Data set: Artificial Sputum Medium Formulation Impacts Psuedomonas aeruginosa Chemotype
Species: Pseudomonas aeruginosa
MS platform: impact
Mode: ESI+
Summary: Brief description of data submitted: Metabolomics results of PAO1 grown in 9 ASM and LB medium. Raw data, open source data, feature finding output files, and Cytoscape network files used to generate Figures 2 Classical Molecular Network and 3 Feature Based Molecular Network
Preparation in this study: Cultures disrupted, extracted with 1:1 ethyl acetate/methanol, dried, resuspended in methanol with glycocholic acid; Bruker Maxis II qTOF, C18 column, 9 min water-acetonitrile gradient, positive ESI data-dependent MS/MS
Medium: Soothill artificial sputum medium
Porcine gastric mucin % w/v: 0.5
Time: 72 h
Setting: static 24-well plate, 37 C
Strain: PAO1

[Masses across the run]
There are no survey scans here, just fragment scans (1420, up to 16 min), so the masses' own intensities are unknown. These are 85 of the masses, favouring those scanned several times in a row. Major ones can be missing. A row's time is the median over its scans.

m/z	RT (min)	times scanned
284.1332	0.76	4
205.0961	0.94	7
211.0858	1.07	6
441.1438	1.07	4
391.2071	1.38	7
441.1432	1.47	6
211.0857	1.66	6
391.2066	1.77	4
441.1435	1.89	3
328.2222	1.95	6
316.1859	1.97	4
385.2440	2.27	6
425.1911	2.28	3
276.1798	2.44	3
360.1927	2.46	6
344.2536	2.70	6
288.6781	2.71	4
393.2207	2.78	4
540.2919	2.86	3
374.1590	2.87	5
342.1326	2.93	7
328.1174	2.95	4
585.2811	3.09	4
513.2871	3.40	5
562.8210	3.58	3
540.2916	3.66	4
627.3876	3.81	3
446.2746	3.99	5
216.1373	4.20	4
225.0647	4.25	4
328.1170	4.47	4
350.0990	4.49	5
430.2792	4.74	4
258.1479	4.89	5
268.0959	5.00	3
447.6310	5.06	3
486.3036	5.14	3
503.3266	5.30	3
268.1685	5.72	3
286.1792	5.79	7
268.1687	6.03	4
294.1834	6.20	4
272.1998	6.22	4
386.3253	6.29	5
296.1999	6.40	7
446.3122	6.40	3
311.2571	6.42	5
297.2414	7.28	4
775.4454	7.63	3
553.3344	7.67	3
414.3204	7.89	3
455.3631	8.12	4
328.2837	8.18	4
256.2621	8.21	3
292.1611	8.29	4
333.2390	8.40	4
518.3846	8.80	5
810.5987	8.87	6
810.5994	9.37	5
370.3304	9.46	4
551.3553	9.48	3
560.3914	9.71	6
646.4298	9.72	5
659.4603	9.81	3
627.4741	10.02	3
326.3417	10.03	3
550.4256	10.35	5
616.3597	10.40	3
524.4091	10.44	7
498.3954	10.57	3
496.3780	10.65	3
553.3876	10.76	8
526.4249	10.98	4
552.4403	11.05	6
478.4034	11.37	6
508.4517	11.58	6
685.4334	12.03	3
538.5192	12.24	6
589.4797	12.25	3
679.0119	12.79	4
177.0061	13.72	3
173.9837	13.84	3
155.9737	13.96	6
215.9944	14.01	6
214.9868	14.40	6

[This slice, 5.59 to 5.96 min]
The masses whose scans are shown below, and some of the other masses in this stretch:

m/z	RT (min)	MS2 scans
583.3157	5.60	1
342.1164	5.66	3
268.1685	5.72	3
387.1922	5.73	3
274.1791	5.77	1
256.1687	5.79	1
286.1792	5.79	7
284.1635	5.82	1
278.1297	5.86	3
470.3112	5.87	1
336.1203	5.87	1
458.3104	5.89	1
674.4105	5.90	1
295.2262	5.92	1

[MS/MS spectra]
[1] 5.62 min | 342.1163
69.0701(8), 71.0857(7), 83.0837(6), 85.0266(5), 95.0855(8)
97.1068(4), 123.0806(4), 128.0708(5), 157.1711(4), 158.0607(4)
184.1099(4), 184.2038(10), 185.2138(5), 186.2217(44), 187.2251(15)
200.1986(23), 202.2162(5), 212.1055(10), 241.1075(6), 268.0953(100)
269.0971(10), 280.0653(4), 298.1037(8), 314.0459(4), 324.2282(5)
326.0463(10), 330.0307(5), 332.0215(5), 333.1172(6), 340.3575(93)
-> Low-mass fragments fit 95.0855 C7H11+, 71.0857 C5H11+, 69.0701 C5H9+.

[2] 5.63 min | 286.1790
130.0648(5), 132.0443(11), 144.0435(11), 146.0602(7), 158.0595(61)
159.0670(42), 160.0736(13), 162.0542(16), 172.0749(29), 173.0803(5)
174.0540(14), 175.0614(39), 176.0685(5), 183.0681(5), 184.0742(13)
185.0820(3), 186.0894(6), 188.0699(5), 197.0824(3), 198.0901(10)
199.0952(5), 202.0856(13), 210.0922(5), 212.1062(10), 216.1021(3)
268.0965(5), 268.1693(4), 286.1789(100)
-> Tentatively 1-hydroxy-2-(non-1-en-1-yl)quinolin-4-one, CCCCCCCC=Cc1cc(=O)c2ccccc2n1O (C18H23NO2, [M+H]+). Class: Quinolines and derivatives.
Annotated peaks:
130.0648: C9H8N+
132.0443: C8H6NO+
144.0435: C9H6NO+
146.0602: C9H8NO+
158.0595: C10H8NO+
159.0670: C10H9NO+•
162.0542: C9H8NO2+
172.0749: C11H10NO+
174.0540: C10H8NO2+
175.0614: C10H9NO2+•
186.0894: C12H12NO+
188.0699: C11H10NO2+ (C7H14 lost)
198.0901: C13H12NO+ (C5H12O lost)
202.0856: C12H12NO2+ (C6H12 lost)
212.1062: C14H14NO+ (C4H10O lost)
216.1021: C13H14NO2+ (C5H10 lost)
268.1693: C18H22NO+ (H2O lost)
286.1789: C18H24NO2+ (precursor)
Possible structures for C18H23NO2 [M+H]+ (probability):
58% 1-hydroxy-2-(non-1-en-1-yl)quinolin-4-one, CCCCCCCC=Cc1cc(=O)c2ccccc2n1O
17% CCCCCC=CCc1c(C)c(O)c2ccccc2[n+]1[O-]
25% none of these

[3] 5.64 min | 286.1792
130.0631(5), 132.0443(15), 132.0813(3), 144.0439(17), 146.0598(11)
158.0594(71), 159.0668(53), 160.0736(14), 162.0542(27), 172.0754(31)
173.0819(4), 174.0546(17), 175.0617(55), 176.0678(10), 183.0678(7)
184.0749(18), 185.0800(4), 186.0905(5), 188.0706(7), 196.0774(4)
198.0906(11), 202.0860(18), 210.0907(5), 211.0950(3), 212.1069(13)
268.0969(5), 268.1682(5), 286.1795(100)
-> Tentatively 1-hydroxy-2-(non-1-en-1-yl)quinolin-4-one, CCCCCCCC=Cc1cc(=O)c2ccccc2n1O (C18H23NO2, [M+H]+). Class: Quinolines and derivatives.
Annotated peaks:
132.0443: C8H6NO+
132.0813: C9H10N+
144.0439: C9H6NO+
146.0598: C9H8NO+
158.0594: C10H8NO+
159.0668: C10H9NO+•
162.0542: C9H8NO2+
172.0754: C11H10NO+
174.0546: C10H8NO2+
175.0617: C10H9NO2+•
183.0678: C12H9NO+•
184.0749: C12H10NO+
186.0905: C12H12NO+
188.0706: C11H10NO2+ (C7H14 lost)
198.0906: C13H12NO+ (C5H12O lost)
202.0860: C12H12NO2+ (C6H12 lost)
212.1069: C14H14NO+ (C4H10O lost)
268.1682: C18H22NO+ (H2O lost)
286.1795: C18H24NO2+ (precursor)
Possible structures for C18H23NO2 [M+H]+ (probability):
58% 1-hydroxy-2-(non-1-en-1-yl)quinolin-4-one, CCCCCCCC=Cc1cc(=O)c2ccccc2n1O
17% CCCCCC=CCc1c(C)c(O)c2ccccc2[n+]1[O-]
25% none of these

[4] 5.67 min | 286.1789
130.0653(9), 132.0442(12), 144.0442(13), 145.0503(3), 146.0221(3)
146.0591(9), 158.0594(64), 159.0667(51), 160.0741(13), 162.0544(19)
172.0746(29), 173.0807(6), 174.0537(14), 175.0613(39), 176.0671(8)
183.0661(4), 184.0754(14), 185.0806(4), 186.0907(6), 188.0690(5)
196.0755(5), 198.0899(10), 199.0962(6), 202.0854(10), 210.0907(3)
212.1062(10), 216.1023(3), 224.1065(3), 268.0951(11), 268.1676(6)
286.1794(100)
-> Tentatively 1-hydroxy-2-(non-1-en-1-yl)quinolin-4-one, CCCCCCCC=Cc1cc(=O)c2ccccc2n1O (C18H23NO2, [M+H]+). Class: Quinolines and derivatives.
Annotated peaks:
130.0653: C9H8N+
132.0442: C8H6NO+
144.0442: C9H6NO+
146.0591: C9H8NO+
158.0594: C10H8NO+
159.0667: C10H9NO+•
160.0741: C10H10NO+
162.0544: C9H8NO2+
172.0746: C11H10NO+
174.0537: C10H8NO2+
175.0613: C10H9NO2+•
184.0754: C12H10NO+
186.0907: C12H12NO+
188.0690: C11H10NO2+ (C7H14 lost)
198.0899: C13H12NO+ (C5H12O lost)
202.0854: C12H12NO2+ (C6H12 lost)
212.1062: C14H14NO+ (C4H10O lost)
216.1023: C13H14NO2+ (C5H10 lost)
224.1065: C15H14NO+
268.1676: C18H22NO+ (H2O lost)
286.1794: C18H24NO2+ (precursor)
Possible structures for C18H23NO2 [M+H]+ (probability):
58% 1-hydroxy-2-(non-1-en-1-yl)quinolin-4-one, CCCCCCCC=Cc1cc(=O)c2ccccc2n1O
17% CCCCCC=CCc1c(C)c(O)c2ccccc2[n+]1[O-]
25% none of these

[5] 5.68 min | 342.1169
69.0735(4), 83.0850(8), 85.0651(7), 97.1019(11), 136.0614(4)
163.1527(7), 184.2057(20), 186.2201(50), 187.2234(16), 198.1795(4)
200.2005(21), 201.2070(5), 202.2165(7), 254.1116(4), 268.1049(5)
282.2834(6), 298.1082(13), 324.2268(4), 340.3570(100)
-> Low-mass fragments fit 97.1019 C7H13+, 85.0651 C5H9O+, 83.0850 C6H11+.

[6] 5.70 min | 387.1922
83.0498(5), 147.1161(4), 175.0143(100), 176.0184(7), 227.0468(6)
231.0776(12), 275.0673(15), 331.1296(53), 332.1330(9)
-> Ion formula probably C19H32O6P+.
Annotated peaks:
83.0498: C5H7O+
147.1161: C11H15+
175.0143: C6H8O4P+
227.0468: C10H12O4P+
231.0776: C10H16O4P+
275.0673: C11H16O6P+
331.1296: C15H24O6P+ (C4H8 lost)
Possible structures for C19H31O6P [M+H]+ (probability):
18% CC(C)(C)c1ccc(OP2(=O)OCC(CO)(CO)CO2)c(C(C)(C)C)c1 (in silico)
82% none of these

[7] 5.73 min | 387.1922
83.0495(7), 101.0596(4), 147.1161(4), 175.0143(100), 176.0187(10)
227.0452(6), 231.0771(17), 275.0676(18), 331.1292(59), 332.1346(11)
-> Ion formula probably C19H32O6P+.
Annotated peaks:
83.0495: C5H7O+
101.0596: C5H9O2+
147.1161: C11H15+
175.0143: C6H8O4P+
227.0452: C10H12O4P+
231.0771: C10H16O4P+
275.0676: C11H16O6P+
331.1292: C15H24O6P+ (C4H8 lost)
Possible structures for C19H31O6P [M+H]+ (probability):
18% CC(C)(C)c1ccc(OP2(=O)OCC(CO)(CO)CO2)c(C(C)(C)C)c1 (in silico)
82% none of these

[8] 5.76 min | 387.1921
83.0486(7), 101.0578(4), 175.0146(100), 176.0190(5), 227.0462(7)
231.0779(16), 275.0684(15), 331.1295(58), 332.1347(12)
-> Ion formula probably C19H32O6P+.
Annotated peaks:
83.0486: C5H7O+
175.0146: C6H8O4P+
227.0462: C10H12O4P+
231.0779: C10H16O4P+
275.0684: C11H16O6P+
331.1295: C15H24O6P+ (C4H8 lost)
Possible structures for C19H31O6P [M+H]+ (probability):
18% CC(C)(C)c1ccc(OP2(=O)OCC(CO)(CO)CO2)c(C(C)(C)C)c1 (in silico)
82% none of these

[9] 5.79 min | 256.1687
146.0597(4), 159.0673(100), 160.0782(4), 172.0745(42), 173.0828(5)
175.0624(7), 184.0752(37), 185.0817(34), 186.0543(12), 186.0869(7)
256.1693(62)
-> Tentative formulas, best first: C17H22NO+ 0.94. The first would be C17H21NO as [M+H]+. Assuming C17H22NO+: assigned product ions: 184.0752 C12H10NO+, 172.0745 C11H10NO+, 146.0597 C9H8NO+.

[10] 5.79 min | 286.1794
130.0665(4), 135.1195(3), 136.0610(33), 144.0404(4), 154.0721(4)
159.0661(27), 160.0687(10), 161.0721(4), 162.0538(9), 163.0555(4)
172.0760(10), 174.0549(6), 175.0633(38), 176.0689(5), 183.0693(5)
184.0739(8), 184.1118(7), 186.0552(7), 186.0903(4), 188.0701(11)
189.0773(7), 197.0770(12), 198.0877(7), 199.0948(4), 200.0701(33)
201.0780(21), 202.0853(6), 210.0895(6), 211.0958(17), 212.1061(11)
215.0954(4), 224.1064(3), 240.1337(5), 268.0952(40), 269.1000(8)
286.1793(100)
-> Ion formula C18H24NO2+; adduct and structure open.

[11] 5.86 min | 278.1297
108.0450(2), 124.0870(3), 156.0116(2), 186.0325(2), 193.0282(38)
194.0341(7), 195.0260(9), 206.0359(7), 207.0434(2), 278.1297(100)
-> C16H21ClNO+; most likely C16H20ClNO as [M+H]+. No structure assigned. Class: Quinolines and derivatives.
Annotated peaks:
108.0450: C6H6NO+
193.0282: C10H8ClNO+•
206.0359: C11H9ClNO+ (C5H12 lost)
278.1297: C16H21ClNO+ (precursor)

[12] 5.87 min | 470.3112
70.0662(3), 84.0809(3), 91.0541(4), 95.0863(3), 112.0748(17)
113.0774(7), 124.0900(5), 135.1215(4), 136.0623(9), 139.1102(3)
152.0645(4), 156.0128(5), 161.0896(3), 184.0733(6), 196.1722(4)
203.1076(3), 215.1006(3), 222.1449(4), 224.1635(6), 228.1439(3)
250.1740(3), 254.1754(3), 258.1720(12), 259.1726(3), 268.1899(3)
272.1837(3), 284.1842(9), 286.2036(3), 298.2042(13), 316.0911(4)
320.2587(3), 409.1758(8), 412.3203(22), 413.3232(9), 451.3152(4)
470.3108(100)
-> Low-mass fragments fit 95.0863 C7H11+, 91.0541 C7H7+, 84.0809 C5H10N+. Often a marker: 91.0541 (benzyl or tropylium); isomers are possible.

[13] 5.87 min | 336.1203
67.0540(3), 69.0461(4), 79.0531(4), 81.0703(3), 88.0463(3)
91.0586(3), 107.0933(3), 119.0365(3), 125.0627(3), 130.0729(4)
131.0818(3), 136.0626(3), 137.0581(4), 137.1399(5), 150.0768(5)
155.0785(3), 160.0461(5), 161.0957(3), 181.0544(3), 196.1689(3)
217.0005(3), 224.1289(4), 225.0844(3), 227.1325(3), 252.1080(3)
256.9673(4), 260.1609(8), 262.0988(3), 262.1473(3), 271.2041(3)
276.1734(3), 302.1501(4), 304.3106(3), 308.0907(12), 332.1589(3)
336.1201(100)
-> Ion formula probably C18H19NNaO4+. A better scan would help confirm this.

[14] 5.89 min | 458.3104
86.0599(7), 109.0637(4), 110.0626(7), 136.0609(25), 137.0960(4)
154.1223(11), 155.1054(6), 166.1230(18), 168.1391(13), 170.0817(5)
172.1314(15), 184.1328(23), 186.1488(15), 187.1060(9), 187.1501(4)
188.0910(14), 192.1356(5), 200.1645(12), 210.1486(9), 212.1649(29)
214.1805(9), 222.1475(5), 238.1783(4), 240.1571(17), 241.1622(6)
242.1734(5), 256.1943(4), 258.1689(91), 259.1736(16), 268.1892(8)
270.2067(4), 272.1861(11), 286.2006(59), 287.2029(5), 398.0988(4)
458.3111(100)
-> Tentative formulas, best first: C24H44NO7+ 0.51. Assuming C24H44NO7+: assigned product ions: 286.2006 C15H28NO4+, 272.1861 C14H26NO4+, 270.2067 C15H28NO3+, 268.1892 C15H26NO3+, 258.1689 C13H24NO4+, 242.1734 C13H24NO3+, 240.1571 C13H22NO3+, 238.1783 C14H24NO2+, 222.1475 C13H20NO2+, 214.1805 C12H24NO2+, 212.1649 C12H22NO2+, 210.1486 C12H20NO2+, 200.1645 C11H22NO2+, 188.0910 C8H14NO4+, 186.1488 C10H20NO2+, 184.1328 C10H18NO2+, 172.1314 C9H18NO2+, 170.0817 C8H12NO3+, 166.1230 C10H16NO+, 155.1054 C9H15O2+, 154.1223 C9H16NO+, 137.0960 C9H13O+, 109.0637 C7H9O+.

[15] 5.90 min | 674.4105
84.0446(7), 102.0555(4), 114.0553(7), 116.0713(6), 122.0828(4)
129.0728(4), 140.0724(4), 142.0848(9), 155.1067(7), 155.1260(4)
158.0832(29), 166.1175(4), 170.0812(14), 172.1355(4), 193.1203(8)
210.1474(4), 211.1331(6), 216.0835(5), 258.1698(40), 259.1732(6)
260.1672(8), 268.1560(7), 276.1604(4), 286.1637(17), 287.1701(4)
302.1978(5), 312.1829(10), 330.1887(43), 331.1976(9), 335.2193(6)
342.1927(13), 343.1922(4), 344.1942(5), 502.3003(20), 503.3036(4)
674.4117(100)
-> Low-mass fragments fit 155.1067 C9H15O2+, 116.0713 C5H10NO2+, 114.0553 C5H8NO2+, 102.0555 C4H8NO2+, 84.0446 C4H6NO+. Often a marker: 84.0446 (glutamate or glutamine fragment); isomers are possible.

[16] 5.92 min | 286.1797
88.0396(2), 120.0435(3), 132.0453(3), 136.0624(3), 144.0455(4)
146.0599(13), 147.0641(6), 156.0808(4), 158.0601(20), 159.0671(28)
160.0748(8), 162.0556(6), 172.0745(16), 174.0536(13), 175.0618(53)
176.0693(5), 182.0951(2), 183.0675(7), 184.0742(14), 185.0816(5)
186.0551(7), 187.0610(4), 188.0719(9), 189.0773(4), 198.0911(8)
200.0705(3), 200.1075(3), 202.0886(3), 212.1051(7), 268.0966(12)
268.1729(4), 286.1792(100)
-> Tentatively 1-hydroxy-2-(non-1-en-1-yl)quinolin-4-one, CCCCCCCC=Cc1cc(=O)c2ccccc2n1O (C18H23NO2, [M+H]+). Class: Quinolines and derivatives.
Annotated peaks:
88.0396: C3H6NO2+
120.0435: C7H6NO+
146.0599: C9H8NO+
156.0808: C11H10N+
158.0601: C10H8NO+
159.0671: C10H9NO+•
160.0748: C10H10NO+
162.0556: C9H8NO2+
172.0745: C11H10NO+
174.0536: C10H8NO2+
175.0618: C10H9NO2+•
176.0693: C10H10NO2+
182.0951: C13H12N+
183.0675: C12H9NO+•
186.0551: C11H8NO2+
198.0911: C13H12NO+ (C5H12O lost)
200.0705: C12H10NO2+ (C6H14 lost)
200.1075: C13H14NO+ (C5H10O lost)
212.1051: C14H14NO+ (C4H10O lost)
286.1792: C18H24NO2+ (precursor)
Possible structures for C18H23NO2 [M+H]+ (probability):
56% 1-hydroxy-2-(non-1-en-1-yl)quinolin-4-one, CCCCCCCC=Cc1cc(=O)c2ccccc2n1O
17% CCCCCC=CCc1c(C)c(O)c2ccccc2[n+]1[O-]
27% none of these

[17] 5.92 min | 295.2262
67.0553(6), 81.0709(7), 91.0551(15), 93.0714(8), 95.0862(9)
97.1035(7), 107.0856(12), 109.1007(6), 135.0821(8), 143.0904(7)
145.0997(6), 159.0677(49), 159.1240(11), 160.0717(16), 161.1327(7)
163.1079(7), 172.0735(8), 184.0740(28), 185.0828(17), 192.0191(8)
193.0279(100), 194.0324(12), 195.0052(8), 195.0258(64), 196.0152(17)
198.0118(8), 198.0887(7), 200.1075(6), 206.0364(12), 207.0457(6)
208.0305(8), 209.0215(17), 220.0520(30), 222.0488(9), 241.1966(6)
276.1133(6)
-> Ion formula probably C18H31O3+. Some main peaks are unassigned, so the spectrum may be mixed.

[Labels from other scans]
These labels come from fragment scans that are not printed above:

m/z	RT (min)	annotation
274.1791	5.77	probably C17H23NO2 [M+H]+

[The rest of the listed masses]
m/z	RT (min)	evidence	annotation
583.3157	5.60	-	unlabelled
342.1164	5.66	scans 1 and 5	unlabelled
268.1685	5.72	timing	probably [M+H-H2O]+ of the molecule that gives 286.1792 (tentatively 1-hydroxy-2-(non-1-en-1-yl)quinolin-4-one)
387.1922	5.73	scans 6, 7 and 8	tentatively C19H32O6P+
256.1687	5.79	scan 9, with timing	probably [M+H-H2O]+ of the molecule that gives 274.1791 (C17H23NO2)
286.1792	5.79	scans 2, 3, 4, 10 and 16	tentatively 1-hydroxy-2-(non-1-en-1-yl)quinolin-4-one, C18H23NO2 [M+H]+
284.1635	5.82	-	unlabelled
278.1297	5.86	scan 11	probably C16H20ClNO [M+H]+
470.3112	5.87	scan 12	unlabelled
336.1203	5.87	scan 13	tentatively C18H19NNaO4+
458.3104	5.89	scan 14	unlabelled
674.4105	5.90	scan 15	unlabelled
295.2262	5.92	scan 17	tentatively C18H31O3+ (the spectrum may be mixed)

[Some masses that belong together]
- At 5.77 min, 2 masses probably come from one molecule, C17H23NO2: 274.1791 [M+H]+ and 256.1687 [M+H-H2O]+.
- At 5.79 min, 2 masses probably come from one molecule, tentatively 1-hydroxy-2-(non-1-en-1-yl)quinolin-4-one (C18H23NO2): 286.1792 [M+H]+ and 268.1685 [M+H-H2O]+.